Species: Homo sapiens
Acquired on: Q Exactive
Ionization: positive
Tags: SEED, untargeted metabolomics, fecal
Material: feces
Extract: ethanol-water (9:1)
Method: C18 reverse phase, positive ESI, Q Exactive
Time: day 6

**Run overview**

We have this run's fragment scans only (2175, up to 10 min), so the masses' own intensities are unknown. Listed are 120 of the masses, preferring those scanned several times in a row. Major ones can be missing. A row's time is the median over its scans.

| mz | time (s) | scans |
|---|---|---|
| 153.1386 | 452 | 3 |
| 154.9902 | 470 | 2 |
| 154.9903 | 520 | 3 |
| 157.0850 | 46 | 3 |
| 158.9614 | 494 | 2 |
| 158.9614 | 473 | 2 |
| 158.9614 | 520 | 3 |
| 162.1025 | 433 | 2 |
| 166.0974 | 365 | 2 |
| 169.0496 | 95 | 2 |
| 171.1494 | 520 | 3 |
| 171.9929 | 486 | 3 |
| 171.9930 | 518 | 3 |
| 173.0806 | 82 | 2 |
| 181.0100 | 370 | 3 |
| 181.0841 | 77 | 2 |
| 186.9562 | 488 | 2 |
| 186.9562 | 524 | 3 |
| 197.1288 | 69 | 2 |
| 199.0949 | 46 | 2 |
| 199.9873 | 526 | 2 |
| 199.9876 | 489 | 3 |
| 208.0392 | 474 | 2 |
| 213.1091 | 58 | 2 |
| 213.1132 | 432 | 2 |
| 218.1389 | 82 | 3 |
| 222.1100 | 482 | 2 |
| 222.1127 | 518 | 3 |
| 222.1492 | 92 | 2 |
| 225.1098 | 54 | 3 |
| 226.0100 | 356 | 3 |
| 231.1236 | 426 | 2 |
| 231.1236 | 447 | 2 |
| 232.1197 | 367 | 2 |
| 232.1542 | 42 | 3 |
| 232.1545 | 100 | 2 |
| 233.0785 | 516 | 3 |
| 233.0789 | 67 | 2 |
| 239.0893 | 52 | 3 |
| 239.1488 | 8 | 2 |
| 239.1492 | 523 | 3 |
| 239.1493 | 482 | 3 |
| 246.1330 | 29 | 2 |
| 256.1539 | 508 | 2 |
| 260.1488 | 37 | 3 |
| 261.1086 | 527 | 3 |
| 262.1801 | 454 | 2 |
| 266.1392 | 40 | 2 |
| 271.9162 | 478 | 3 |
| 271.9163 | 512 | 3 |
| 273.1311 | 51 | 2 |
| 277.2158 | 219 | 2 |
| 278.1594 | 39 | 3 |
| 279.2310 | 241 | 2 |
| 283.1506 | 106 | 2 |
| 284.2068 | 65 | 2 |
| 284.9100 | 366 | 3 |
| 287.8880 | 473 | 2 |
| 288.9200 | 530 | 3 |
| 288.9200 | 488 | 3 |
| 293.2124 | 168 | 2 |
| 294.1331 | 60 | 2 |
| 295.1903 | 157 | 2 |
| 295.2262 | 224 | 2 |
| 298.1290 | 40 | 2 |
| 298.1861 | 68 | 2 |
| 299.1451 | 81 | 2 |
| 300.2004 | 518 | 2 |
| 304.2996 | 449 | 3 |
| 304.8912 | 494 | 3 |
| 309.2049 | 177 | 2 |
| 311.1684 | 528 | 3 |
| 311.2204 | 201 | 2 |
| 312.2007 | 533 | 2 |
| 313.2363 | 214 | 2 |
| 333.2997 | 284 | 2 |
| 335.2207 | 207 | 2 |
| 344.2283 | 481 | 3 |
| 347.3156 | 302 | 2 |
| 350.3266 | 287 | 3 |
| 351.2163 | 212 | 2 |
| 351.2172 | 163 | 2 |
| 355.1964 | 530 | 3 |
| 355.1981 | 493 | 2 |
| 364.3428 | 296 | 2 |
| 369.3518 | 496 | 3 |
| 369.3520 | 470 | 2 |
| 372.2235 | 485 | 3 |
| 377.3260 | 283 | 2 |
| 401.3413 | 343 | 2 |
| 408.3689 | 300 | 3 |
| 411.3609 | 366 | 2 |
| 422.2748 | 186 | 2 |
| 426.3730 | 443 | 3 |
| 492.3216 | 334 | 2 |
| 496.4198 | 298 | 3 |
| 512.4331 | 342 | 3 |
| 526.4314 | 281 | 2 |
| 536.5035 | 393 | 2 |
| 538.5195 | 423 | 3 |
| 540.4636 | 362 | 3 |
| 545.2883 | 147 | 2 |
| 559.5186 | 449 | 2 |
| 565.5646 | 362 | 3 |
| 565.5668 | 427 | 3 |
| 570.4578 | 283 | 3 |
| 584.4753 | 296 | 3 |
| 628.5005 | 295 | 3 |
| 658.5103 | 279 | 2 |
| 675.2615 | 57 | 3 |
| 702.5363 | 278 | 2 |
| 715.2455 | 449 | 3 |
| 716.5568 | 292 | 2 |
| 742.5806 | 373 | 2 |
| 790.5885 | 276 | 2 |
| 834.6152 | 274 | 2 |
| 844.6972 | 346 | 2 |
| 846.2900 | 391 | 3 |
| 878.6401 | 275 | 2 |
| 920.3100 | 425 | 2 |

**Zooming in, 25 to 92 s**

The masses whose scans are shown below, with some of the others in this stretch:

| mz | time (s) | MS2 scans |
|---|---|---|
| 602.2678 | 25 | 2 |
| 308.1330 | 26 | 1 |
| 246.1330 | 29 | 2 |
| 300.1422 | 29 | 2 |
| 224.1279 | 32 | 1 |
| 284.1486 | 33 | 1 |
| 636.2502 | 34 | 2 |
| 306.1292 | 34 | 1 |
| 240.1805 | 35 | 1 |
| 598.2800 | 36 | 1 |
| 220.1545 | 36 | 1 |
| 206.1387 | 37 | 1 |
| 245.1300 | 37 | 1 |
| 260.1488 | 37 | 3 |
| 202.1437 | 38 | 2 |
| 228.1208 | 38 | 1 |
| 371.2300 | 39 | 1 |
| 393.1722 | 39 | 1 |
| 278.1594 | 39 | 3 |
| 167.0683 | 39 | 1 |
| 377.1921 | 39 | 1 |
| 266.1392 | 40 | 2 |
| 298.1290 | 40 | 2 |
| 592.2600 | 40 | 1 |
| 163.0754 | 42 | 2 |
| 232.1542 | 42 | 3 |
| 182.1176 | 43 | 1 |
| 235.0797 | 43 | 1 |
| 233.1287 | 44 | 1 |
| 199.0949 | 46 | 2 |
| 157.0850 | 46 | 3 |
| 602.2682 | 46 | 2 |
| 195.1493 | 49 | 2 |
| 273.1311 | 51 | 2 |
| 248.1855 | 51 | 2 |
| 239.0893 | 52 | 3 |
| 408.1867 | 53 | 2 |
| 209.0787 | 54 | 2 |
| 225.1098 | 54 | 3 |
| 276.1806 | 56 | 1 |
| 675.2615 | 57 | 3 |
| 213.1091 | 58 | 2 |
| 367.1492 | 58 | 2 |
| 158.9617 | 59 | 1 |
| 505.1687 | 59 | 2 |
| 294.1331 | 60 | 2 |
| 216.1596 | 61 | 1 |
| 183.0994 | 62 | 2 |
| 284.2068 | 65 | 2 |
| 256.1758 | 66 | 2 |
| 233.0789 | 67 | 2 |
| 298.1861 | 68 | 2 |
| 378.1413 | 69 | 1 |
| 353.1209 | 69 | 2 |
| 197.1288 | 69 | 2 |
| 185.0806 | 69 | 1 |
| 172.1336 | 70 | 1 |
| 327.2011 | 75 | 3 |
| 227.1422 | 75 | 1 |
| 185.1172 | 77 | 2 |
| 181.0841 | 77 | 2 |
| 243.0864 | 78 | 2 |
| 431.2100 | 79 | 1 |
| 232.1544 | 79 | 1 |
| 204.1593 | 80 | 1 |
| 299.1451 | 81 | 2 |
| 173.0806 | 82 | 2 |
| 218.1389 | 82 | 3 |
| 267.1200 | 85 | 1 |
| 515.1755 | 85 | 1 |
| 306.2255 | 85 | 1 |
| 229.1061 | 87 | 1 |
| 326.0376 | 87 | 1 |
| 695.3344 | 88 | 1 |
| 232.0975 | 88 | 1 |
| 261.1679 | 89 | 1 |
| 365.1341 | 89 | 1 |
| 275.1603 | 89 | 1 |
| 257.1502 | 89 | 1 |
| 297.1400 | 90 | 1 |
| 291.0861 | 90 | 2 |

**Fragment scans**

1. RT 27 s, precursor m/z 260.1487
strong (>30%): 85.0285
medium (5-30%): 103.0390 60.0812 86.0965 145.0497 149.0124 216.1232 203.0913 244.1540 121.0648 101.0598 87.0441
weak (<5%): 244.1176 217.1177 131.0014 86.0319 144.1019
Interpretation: Level 3: CAR 5:1;O | C12H21NO5 | [M+H]+.
Peak assignments: 244.1176: C11H18NO5+ loss of CH4; 216.1232: C10H18NO4+ loss of C2H4O; 203.0913: C9H15O5+ loss of C3H7N; 145.0497: C6H9O4+; 144.1019: C7H14NO2+; 121.0648: C8H9O+; 103.0390: C4H7O3+; 101.0598: C5H9O2+; 87.0441: C4H7O2+; 86.0965: C5H12N+; 85.0285: C4H5O2+; 60.0812: C3H10N+

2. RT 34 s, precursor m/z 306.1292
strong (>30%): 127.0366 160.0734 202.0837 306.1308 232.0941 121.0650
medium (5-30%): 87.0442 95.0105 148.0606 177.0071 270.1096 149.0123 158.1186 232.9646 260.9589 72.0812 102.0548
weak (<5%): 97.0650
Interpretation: Tentative composition C14H21NNaO5+.
Peak assignments: 306.1308: C14H21NNaO5+ (precursor); 232.0941: C11H15NNaO3+ loss of C3H6O2; 202.0837: C10H13NNaO2+; 160.0734: C8H11NNaO+; 158.1186: C8H16NO2+; 148.0606: C5H10NO4+; 127.0366: C4H8NaO3+; 121.0650: C8H9O+; 102.0548: C4H8NO2+; 97.0650: C6H9O+; 95.0105: C3H4NaO2+; 87.0442: C4H7O2+; 72.0812: C4H10N+

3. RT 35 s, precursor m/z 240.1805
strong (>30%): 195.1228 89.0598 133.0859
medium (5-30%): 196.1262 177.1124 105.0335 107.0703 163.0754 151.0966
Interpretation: Likely 3,6,9,12-Tetraoxatetradecan-1-ol, CCOCCOCCOCCOCCO (C10H22O5, [M+NH4]+).
Candidates for C10H22O5 [M+NH4]+, with the chance of each: 3,6,9,12-Tetraoxatetradecan-1-ol, CCOCCOCCOCCOCCO 73%; not listed 27%
Peak assignments: 195.1228: C8H19O5+ loss of C2H7N; 177.1124: C8H17O4+; 151.0966: C6H15O4+ from *OCCOCCOCCO; 107.0703: C4H11O3+ from *OCCOCCO; 89.0598: C4H9O2+

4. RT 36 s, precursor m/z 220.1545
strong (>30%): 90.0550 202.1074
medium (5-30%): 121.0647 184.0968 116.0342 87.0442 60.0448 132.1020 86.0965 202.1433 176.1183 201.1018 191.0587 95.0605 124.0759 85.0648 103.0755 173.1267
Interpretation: Ion C10H22NO4+, likely [M+H]+ of C10H21NO4; structure open.
Peak assignments: 202.1433: C10H20NO3+ loss of H2O; 132.1020: C6H14NO2+ loss of C4H8O2; 124.0759: C7H10NO+; 121.0647: C8H9O+; 116.0342: C4H6NO3+; 103.0755: C5H11O2+; 90.0550: C3H8NO2+; 87.0442: C4H7O2+; 86.0965: C5H12N+; 85.0648: C5H9O+; 60.0448: C2H6NO+

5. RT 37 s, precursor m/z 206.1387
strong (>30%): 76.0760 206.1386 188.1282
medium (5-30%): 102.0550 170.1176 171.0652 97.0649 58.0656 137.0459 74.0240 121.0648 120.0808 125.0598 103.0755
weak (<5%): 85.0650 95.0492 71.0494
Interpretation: [M+H]+ of C9H19NO4. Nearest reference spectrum Dexpanthenol, CC(C)(CO)C(O)C(=O)NCCCO; the fit is partial, so an isomer is as likely. Class: Lipids and lipid-like molecules / Fatty Acyls.
Peak assignments: 206.1386: C9H20NO4+ (precursor); 188.1282: C9H18NO3+ loss of H2O; 170.1176: C9H16NO2+ loss of 2 H2O; 103.0755: C5H11O2+; 102.0550: C4H8NO2+; 95.0492: C6H7O+; 85.0650: C5H9O+; 76.0760: C3H10NO+; 74.0240: C2H4NO2+; 58.0656: C3H8N+

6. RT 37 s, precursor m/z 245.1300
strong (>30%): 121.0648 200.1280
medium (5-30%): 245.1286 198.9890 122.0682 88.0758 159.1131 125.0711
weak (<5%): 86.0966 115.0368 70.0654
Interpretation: Small ions: 125.0711 C6H9N2O+, 88.0758 C4H10NO+. No confident formula. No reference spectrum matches.

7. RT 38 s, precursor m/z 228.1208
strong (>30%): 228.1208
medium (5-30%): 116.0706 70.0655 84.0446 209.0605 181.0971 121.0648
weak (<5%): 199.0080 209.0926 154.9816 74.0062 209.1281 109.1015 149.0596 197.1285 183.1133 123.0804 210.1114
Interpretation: Comes out with scan 5, and the two masses fit one molecule, C9H19NO4, as [M+H]+ there and [M+Na]+ here. That would make the ion C9H19NNaO4+.
Peak assignments: 228.1208: C9H19NNaO4+ (precursor); 123.0804: C8H11O+; 121.0648: C8H9O+; 116.0706: C5H10NO2+; 109.1015: C8H13+; 84.0446: C4H6NO+; 70.0655: C4H8N+

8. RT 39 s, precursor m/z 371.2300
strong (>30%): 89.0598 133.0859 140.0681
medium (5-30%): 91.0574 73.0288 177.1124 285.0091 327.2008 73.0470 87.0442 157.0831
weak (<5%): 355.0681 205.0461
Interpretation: [M+H]+ of C16H34O9; best candidate, uncertain: Octaethylene glycol, OCCOCCOCCOCCOCCOCCOCCOCCO. Likely class: Organooxygen compounds.
Candidates for C16H34O9 [M+H]+, with the chance of each: Octaethylene glycol, OCCOCCOCCOCCOCCOCCOCCOCCO 50%; not listed 50%
Peak assignments: 327.2008: C14H31O8+ loss of C2H4O; 177.1124: C8H17O4+; 133.0859: C6H13O3+; 89.0598: C4H9O2+; 87.0442: C4H7O2+; 73.0288: C3H5O2+

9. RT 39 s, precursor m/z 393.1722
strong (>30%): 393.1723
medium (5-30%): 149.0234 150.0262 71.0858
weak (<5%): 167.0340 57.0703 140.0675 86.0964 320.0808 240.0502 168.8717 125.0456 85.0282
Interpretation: Small ions: 86.0964 C5H12N+, 71.0858 C5H11+, 57.0703 C4H9+. No confident formula. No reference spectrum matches.

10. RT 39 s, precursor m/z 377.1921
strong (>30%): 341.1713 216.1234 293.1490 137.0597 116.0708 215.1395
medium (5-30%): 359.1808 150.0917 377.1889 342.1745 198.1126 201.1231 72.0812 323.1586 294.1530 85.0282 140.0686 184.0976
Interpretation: Ion C16H29N2O8+, likely [M+H]+ of C16H28N2O8; structure open. Likely class: Carboxylic acids and derivatives.
Peak assignments: 377.1889: C16H29N2O8+ (precursor); 359.1808: C16H27N2O7+ loss of H2O; 341.1713: C16H25N2O6+ loss of 2 H2O; 323.1586: C16H23N2O5+ loss of 3 H2O; 293.1490: C15H21N2O4+; 216.1234: C10H18NO4+; 215.1395: C10H19N2O3+; 201.1231: C9H17N2O3+; 198.1126: C10H16NO3+; 184.0976: C9H14NO3+; 150.0917: C9H12NO+; 137.0597: C8H9O2+; 116.0708: C5H10NO2+; 85.0282: C4H5O2+; 72.0812: C4H10N+

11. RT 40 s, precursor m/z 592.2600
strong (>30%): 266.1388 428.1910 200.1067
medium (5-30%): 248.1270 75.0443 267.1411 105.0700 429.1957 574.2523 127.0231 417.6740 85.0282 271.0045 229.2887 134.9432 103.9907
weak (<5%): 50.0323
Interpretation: Ion C26H42NO14+, likely [M+H]+ of C26H41NO14; structure open. Likely class: Organooxygen compounds.
Peak assignments: 574.2523: C26H40NO13+ loss of H2O; 428.1910: C20H30NO9+; 266.1388: C14H20NO4+; 248.1270: C14H18NO3+; 200.1067: C13H14NO+; 105.0700: C8H9+; 85.0282: C4H5O2+; 75.0443: C3H7O2+

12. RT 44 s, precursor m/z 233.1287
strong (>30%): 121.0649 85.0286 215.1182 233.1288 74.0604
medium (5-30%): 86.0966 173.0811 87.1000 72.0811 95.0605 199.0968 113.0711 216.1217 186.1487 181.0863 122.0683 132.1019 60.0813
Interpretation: Ion C13H17N2O2+, likely [M+H]+ of C13H16N2O2; structure open. Likely class: Phenols.
Peak assignments: 233.1288: C13H17N2O2+ (precursor); 215.1182: C13H15N2O+ loss of H2O; 121.0649: C8H9O+; 113.0711: C5H9N2O+; 95.0605: C5H7N2+; 86.0966: C5H12N+; 85.0286: C4H5O2+; 74.0604: C3H8NO+; 72.0811: C4H10N+; 60.0813: C3H10N+

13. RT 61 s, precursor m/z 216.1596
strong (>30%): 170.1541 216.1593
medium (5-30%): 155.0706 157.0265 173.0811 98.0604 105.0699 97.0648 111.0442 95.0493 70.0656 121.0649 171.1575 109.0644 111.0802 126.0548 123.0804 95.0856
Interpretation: Ion formula C11H22NO3+; adduct and structure open.
Peak assignments: 216.1593: C11H22NO3+ (precursor); 170.1541: C10H20NO+ loss of CH2O2; 123.0804: C8H11O+; 121.0649: C8H9O+; 111.0802: C7H11O+; 111.0442: C6H7O2+; 109.0644: C7H9O+; 105.0699: C8H9+; 98.0604: C5H8NO+; 97.0648: C6H9O+; 95.0856: C7H11+; 95.0493: C6H7O+; 70.0656: C4H8N+

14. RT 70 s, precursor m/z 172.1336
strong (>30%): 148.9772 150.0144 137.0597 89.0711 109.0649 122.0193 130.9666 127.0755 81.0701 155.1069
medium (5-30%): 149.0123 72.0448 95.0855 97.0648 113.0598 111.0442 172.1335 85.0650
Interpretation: Tentative composition C9H18NO2+. Possibly formed in the source. Some main peaks are unassigned, so the spectrum may be mixed.

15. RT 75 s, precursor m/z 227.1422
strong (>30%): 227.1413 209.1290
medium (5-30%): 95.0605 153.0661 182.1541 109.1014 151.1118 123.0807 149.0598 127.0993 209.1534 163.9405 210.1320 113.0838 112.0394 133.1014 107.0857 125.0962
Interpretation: Small ions: 151.1118 C10H15O+, 133.1014 C10H13+, 125.0962 C8H13O+, 123.0807 C8H11O+, 109.1014 C8H13+, 107.0857 C8H11+. No confident formula. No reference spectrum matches.

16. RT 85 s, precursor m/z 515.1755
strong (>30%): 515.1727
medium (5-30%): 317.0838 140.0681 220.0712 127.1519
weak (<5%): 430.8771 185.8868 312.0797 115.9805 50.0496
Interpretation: Tentative composition C21H32NaO13+. A better scan would help confirm this.

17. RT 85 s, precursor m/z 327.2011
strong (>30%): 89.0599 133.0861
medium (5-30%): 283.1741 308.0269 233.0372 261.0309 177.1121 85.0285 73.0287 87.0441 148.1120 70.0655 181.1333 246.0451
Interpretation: [M+H]+ of C14H30O8; best candidate, uncertain: heptaethylene glycol, OCCOCCOCCOCCOCCOCCOCCO. Likely class: Organooxygen compounds.
Candidates for C14H30O8 [M+H]+, with the chance of each: heptaethylene glycol, OCCOCCOCCOCCOCCOCCOCCO 56%; not listed 44%
Peak assignments: 283.1741: C12H27O7+ loss of C2H4O; 177.1121: C8H17O4+; 133.0861: C6H13O3+; 89.0599: C4H9O2+; 87.0441: C4H7O2+; 85.0285: C4H5O2+; 73.0287: C3H5O2+

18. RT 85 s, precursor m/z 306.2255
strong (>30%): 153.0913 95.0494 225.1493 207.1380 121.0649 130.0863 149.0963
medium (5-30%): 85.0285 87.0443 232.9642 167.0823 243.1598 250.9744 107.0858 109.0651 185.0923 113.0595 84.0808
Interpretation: Tentative composition C15H32NO5+. A better scan would help confirm this.
Peak assignments: 243.1598: C13H23O4+; 225.1493: C13H21O3+; 207.1380: C13H19O2+; 153.0913: C9H13O2+; 149.0963: C10H13O+; 121.0649: C8H9O+; 113.0595: C6H9O2+; 109.0651: C7H9O+; 107.0858: C8H11+; 95.0494: C6H7O+; 87.0443: C4H7O2+; 85.0285: C4H5O2+

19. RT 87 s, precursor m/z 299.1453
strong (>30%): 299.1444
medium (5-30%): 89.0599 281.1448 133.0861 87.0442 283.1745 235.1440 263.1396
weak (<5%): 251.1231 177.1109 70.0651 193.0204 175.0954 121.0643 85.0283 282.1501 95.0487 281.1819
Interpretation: Small ions: 133.0861 C6H13O3+, 89.0599 C4H9O2+, 87.0442 C4H7O2+, 85.0283 C4H5O2+, 70.0651 C4H8N+. No confident formula. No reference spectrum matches.

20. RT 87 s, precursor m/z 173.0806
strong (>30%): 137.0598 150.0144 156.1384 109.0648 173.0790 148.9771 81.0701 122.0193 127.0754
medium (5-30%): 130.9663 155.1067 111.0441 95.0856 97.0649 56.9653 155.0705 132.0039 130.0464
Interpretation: Mass differences fit H2O to 155.0705, 2 H2O to 137.0598, CH2O2 to 127.0754, CH2O2 + H2O to 109.0648. Small ions: 155.0705 C8H11O3+, 127.0754 C7H11O2+, 111.0441 C6H7O2+, 109.0648 C7H9O+, 97.0649 C6H9O+, 95.0856 C7H11+, 81.0701 C6H9+. No confident formula. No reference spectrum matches.

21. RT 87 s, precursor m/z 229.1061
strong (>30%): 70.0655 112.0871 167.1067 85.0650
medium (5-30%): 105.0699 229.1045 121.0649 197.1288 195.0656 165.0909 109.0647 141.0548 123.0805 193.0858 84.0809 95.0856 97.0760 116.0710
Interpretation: Mass differences fit 2 H2O to 193.0858, CH2O2 + H2O to 165.0909. Small ions: 141.0548 C7H9O3+, 121.0649 C8H9O+, 105.0699 C8H9+, 97.0760 C5H9N2+, 95.0856 C7H11+, 85.0650 C5H9O+, 84.0809 C5H10N+, 70.0655 C4H8N+. No confident formula. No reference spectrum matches.

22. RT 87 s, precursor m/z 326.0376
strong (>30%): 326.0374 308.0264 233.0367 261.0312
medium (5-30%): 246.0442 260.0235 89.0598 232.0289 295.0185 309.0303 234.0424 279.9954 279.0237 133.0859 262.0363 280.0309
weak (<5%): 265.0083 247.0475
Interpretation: Likely Urothion, CSc1c(C(O)CO)sc2nc3nc(N)[nH]c(=O)c3nc12 (C11H11N5O3S2, [M+H]+).
Candidates for C11H11N5O3S2 [M+H]+, with the chance of each: Urothion, CSc1c(C(O)CO)sc2nc3nc(N)[nH]c(=O)c3nc12 73%; not listed 27%
Peak assignments: 326.0374: C11H12N5O3S2+ (precursor); 308.0264: C11H10N5O2S2+ loss of H2O; 295.0185: C10H9N5O2S2+•; 280.0309: C10H10N5OS2+ loss of CH2O2; 279.9954: C9H6N5O2S2+ loss of C2H6O; 279.0237: C10H9N5OS2+•; 261.0312: C10H7N5O2S+•; 260.0235: C10H6N5O2S+; 246.0442: C10H8N5OS+ loss of CH4O2S; 233.0367: C9H7N5OS+•; 232.0289: C9H6N5OS+ loss of C2H6O2S

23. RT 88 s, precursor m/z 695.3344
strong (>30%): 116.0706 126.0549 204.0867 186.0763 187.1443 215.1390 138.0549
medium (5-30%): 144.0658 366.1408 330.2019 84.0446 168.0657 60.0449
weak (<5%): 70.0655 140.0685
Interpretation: Tentative composition C29H51N4O15+.
Peak assignments: 366.1408: C14H24NO10+; 330.2019: C15H28N3O5+; 215.1390: C10H19N2O3+; 204.0867: C8H14NO5+; 187.1443: C9H19N2O2+; 186.0763: C8H12NO4+; 168.0657: C8H10NO3+; 144.0658: C6H10NO3+; 138.0549: C7H8NO2+; 126.0549: C6H8NO2+; 116.0706: C5H10NO2+; 84.0446: C4H6NO+; 70.0655: C4H8N+; 60.0449: C2H6NO+

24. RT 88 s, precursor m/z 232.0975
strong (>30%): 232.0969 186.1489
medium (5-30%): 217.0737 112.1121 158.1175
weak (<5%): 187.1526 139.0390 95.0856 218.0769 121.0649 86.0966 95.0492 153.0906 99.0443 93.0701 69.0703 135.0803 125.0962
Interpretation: Small ions: 121.0649 C8H9O+, 99.0443 C5H7O2+, 95.0856 C7H11+, 95.0492 C6H7O+, 93.0701 C7H9+, 69.0703 C5H9+. No confident formula. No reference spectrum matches.

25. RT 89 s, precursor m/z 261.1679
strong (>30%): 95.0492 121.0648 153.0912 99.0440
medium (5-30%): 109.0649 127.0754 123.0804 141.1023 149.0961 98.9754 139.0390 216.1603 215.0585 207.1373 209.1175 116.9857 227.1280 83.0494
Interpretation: Tentative composition C13H25O5+.
Peak assignments: 227.1280: C12H19O4+; 209.1175: C12H17O3+; 207.1373: C13H19O2+ loss of 3 H2O; 149.0961: C10H13O+; 139.0390: C7H7O3+; 127.0754: C7H11O2+; 123.0804: C8H11O+; 121.0648: C8H9O+; 109.0649: C7H9O+; 99.0440: C5H7O2+; 95.0492: C6H7O+; 83.0494: C5H7O+

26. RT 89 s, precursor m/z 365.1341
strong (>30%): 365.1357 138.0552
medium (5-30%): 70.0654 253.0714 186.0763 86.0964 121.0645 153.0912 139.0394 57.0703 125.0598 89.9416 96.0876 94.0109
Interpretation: Ranked ion formulas (unconfirmed): C17H21N2O7+, score 0.73. Top candidate: [M+H]+ of C17H20N2O7. If C17H21N2O7+: assigned ions: 253.0714 C12H13O6+, 186.0763 C8H12NO4+, 153.0912 C9H13O2+, 139.0394 C7H7O3+, 138.0552 C7H8NO2+, 125.0598 C7H9O2+, 121.0645 C8H9O+, 86.0964 C5H12N+, 70.0654 C4H8N+, 57.0703 C4H9+. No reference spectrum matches.

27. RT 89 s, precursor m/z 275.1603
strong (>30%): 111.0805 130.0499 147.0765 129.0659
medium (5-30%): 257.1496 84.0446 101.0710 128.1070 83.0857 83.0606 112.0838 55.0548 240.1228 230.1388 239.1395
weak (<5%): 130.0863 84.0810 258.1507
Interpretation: Ion C12H23N2O5+, likely [M+H]+ of C12H22N2O5; structure open. Likely class: Carboxylic acids and derivatives.
Peak assignments: 257.1496: C12H21N2O4+ loss of H2O; 240.1228: C12H18NO4+ loss of H2O + NH3; 239.1395: C12H19N2O3+ loss of 2 H2O; 230.1388: C11H20NO4+ loss of CH3NO; 147.0765: C5H11N2O3+; 130.0863: C6H12NO2+; 130.0499: C5H8NO3+; 129.0659: C5H9N2O2+; 128.1070: C7H14NO+; 111.0805: C7H11O+; 101.0710: C4H9N2O+; 84.0810: C5H10N+; 84.0446: C4H6NO+; 83.0857: C6H11+; 83.0606: C4H7N2+; 55.0548: C4H7+

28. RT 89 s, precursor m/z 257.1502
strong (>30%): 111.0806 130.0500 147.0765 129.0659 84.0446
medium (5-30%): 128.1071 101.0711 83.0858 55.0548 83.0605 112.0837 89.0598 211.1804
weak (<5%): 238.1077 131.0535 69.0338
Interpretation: Elutes with scan 27, and the two masses fit one molecule, C12H22N2O5, as [M+H]+ there and [M+H-H2O]+ here. That would make the ion C12H21N2O4+.
Peak assignments: 147.0765: C5H11N2O3+; 130.0500: C5H8NO3+; 129.0659: C5H9N2O2+; 128.1071: C7H14NO+; 111.0806: C7H11O+; 101.0711: C4H9N2O+; 89.0598: C4H9O2+; 84.0446: C4H6NO+; 83.0858: C6H11+; 83.0605: C4H7N2+; 69.0338: C4H5O+; 55.0548: C4H7+

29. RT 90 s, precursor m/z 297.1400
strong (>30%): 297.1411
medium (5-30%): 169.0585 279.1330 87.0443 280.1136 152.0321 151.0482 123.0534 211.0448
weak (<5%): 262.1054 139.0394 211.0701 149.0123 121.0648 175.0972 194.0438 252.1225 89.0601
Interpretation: Ion C12H22N2NaO5+, likely [M+Na]+ of C12H22N2O5; structure open. Likely class: Carboxylic acids and derivatives.
Peak assignments: 297.1411: C12H22N2NaO5+ (precursor); 279.1330: C12H20N2NaO4+ loss of H2O; 211.0701: C7H12N2NaO4+ loss of C5H10O; 175.0972: C8H15O4+; 169.0585: C5H10N2NaO3+; 152.0321: C5H7NNaO3+; 151.0482: C5H8N2NaO2+; 139.0394: C7H7O3+; 123.0534: C4H8N2NaO+; 121.0648: C8H9O+; 89.0601: C4H9O2+; 87.0443: C4H7O2+

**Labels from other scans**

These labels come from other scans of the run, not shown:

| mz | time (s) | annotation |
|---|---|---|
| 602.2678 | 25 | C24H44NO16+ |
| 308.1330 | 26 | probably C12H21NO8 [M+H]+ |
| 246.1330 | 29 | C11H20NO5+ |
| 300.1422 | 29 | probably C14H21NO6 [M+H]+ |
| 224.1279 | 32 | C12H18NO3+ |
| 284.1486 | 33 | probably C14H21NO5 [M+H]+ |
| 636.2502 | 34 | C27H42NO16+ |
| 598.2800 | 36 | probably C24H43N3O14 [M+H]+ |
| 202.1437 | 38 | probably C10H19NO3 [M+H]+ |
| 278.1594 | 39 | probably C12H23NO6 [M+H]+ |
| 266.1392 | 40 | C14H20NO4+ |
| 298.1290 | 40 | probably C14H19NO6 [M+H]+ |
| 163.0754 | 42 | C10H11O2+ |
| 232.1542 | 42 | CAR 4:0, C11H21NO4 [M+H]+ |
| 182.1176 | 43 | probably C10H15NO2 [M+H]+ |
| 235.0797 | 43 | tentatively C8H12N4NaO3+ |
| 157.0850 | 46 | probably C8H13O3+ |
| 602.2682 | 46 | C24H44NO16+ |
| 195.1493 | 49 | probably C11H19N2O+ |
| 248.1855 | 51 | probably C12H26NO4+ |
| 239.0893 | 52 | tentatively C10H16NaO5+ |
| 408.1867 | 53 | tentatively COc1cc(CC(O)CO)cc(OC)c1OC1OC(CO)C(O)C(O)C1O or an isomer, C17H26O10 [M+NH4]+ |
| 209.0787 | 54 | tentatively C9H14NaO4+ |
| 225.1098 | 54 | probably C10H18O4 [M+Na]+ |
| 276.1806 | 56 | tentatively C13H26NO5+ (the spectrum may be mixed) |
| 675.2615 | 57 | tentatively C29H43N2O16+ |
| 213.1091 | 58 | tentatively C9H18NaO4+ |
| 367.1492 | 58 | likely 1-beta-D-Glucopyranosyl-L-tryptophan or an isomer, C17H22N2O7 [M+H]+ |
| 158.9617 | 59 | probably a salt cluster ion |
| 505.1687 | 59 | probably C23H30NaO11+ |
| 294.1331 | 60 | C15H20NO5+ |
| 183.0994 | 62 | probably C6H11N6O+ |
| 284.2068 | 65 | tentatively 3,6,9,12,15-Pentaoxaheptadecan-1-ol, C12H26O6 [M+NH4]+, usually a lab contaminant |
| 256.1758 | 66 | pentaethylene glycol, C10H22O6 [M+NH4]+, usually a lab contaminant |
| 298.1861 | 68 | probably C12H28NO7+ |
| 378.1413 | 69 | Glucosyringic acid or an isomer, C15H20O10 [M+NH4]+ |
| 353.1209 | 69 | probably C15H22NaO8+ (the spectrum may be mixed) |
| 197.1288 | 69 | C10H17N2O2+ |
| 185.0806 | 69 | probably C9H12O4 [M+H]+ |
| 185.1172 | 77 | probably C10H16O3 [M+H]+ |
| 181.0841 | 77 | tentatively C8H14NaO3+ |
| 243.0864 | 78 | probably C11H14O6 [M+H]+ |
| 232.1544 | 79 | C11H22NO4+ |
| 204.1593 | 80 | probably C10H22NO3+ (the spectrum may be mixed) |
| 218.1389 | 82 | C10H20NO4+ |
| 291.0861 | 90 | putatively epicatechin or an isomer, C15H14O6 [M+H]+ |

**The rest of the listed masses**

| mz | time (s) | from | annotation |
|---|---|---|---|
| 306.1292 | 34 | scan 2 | tentatively C14H21NNaO5+ |
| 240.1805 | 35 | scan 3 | likely 3,6,9,12-Tetraoxatetradecan-1-ol, C10H22O5 [M+NH4]+, usually a lab contaminant |
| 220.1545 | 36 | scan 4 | probably C10H21NO4 [M+H]+ |
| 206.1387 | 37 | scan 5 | tentatively Dexpanthenol or an isomer, C9H19NO4 [M+H]+ |
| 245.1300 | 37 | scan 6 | no label |
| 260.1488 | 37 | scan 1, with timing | CAR 5:1;O, C12H21NO5 [M+H]+, though it may just be [M+H-H2O]+ of the molecule that gives 278.1594 (C12H23NO6) |
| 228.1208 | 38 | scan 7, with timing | probably [M+Na]+ of the molecule that gives 206.1387 (tentatively Dexpanthenol or an isomer) |
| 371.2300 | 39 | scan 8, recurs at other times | tentatively Octaethylene glycol, C16H34O9 [M+H]+, usually a lab contaminant (perhaps background, or a peak's tail) |
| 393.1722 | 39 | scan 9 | no label |
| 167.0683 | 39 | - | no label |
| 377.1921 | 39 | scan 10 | probably C16H28N2O8 [M+H]+ |
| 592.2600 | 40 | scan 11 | probably C26H41NO14 [M+H]+ |
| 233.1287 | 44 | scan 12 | probably C13H16N2O2 [M+H]+ |
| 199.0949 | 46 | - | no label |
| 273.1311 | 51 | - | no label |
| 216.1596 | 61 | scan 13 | C11H22NO3+ |
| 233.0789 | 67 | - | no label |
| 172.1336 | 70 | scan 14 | tentatively C9H18NO2+ (the spectrum may be mixed) |
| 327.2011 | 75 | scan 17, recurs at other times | tentatively heptaethylene glycol, C14H30O8 [M+H]+, usually a lab contaminant (perhaps background, or a peak's tail) |
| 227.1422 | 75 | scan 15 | no label |
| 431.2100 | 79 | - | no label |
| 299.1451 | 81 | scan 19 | no label |
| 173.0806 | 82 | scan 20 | no label |
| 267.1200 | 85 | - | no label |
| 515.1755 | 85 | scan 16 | tentatively C21H32NaO13+ |
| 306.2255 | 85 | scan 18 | tentatively C15H32NO5+ |
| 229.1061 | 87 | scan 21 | no label |
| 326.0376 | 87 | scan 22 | likely Urothion, C11H11N5O3S2 [M+H]+ |
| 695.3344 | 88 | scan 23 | tentatively C29H51N4O15+ |
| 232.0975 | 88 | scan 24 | no label |
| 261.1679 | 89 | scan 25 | tentatively C13H25O5+ |
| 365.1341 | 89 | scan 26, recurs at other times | no label (perhaps background, or a peak's tail) |
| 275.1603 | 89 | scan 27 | probably C12H22N2O5 [M+H]+ |
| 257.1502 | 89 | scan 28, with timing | probably [M+H-H2O]+ of the molecule that gives 275.1603 (C12H22N2O5) |
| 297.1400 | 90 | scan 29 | probably C12H22N2O5 [M+Na]+ |

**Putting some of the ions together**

- At 37 s, 2 masses probably come from one molecule, tentatively Dexpanthenol or an isomer (C9H19NO4): 206.1387 [M+H]+ and 228.1208 [M+Na]+.
- At 89 s, 2 masses probably come from one molecule, C12H22N2O5: 275.1603 [M+H]+ and 257.1502 [M+H-H2O]+.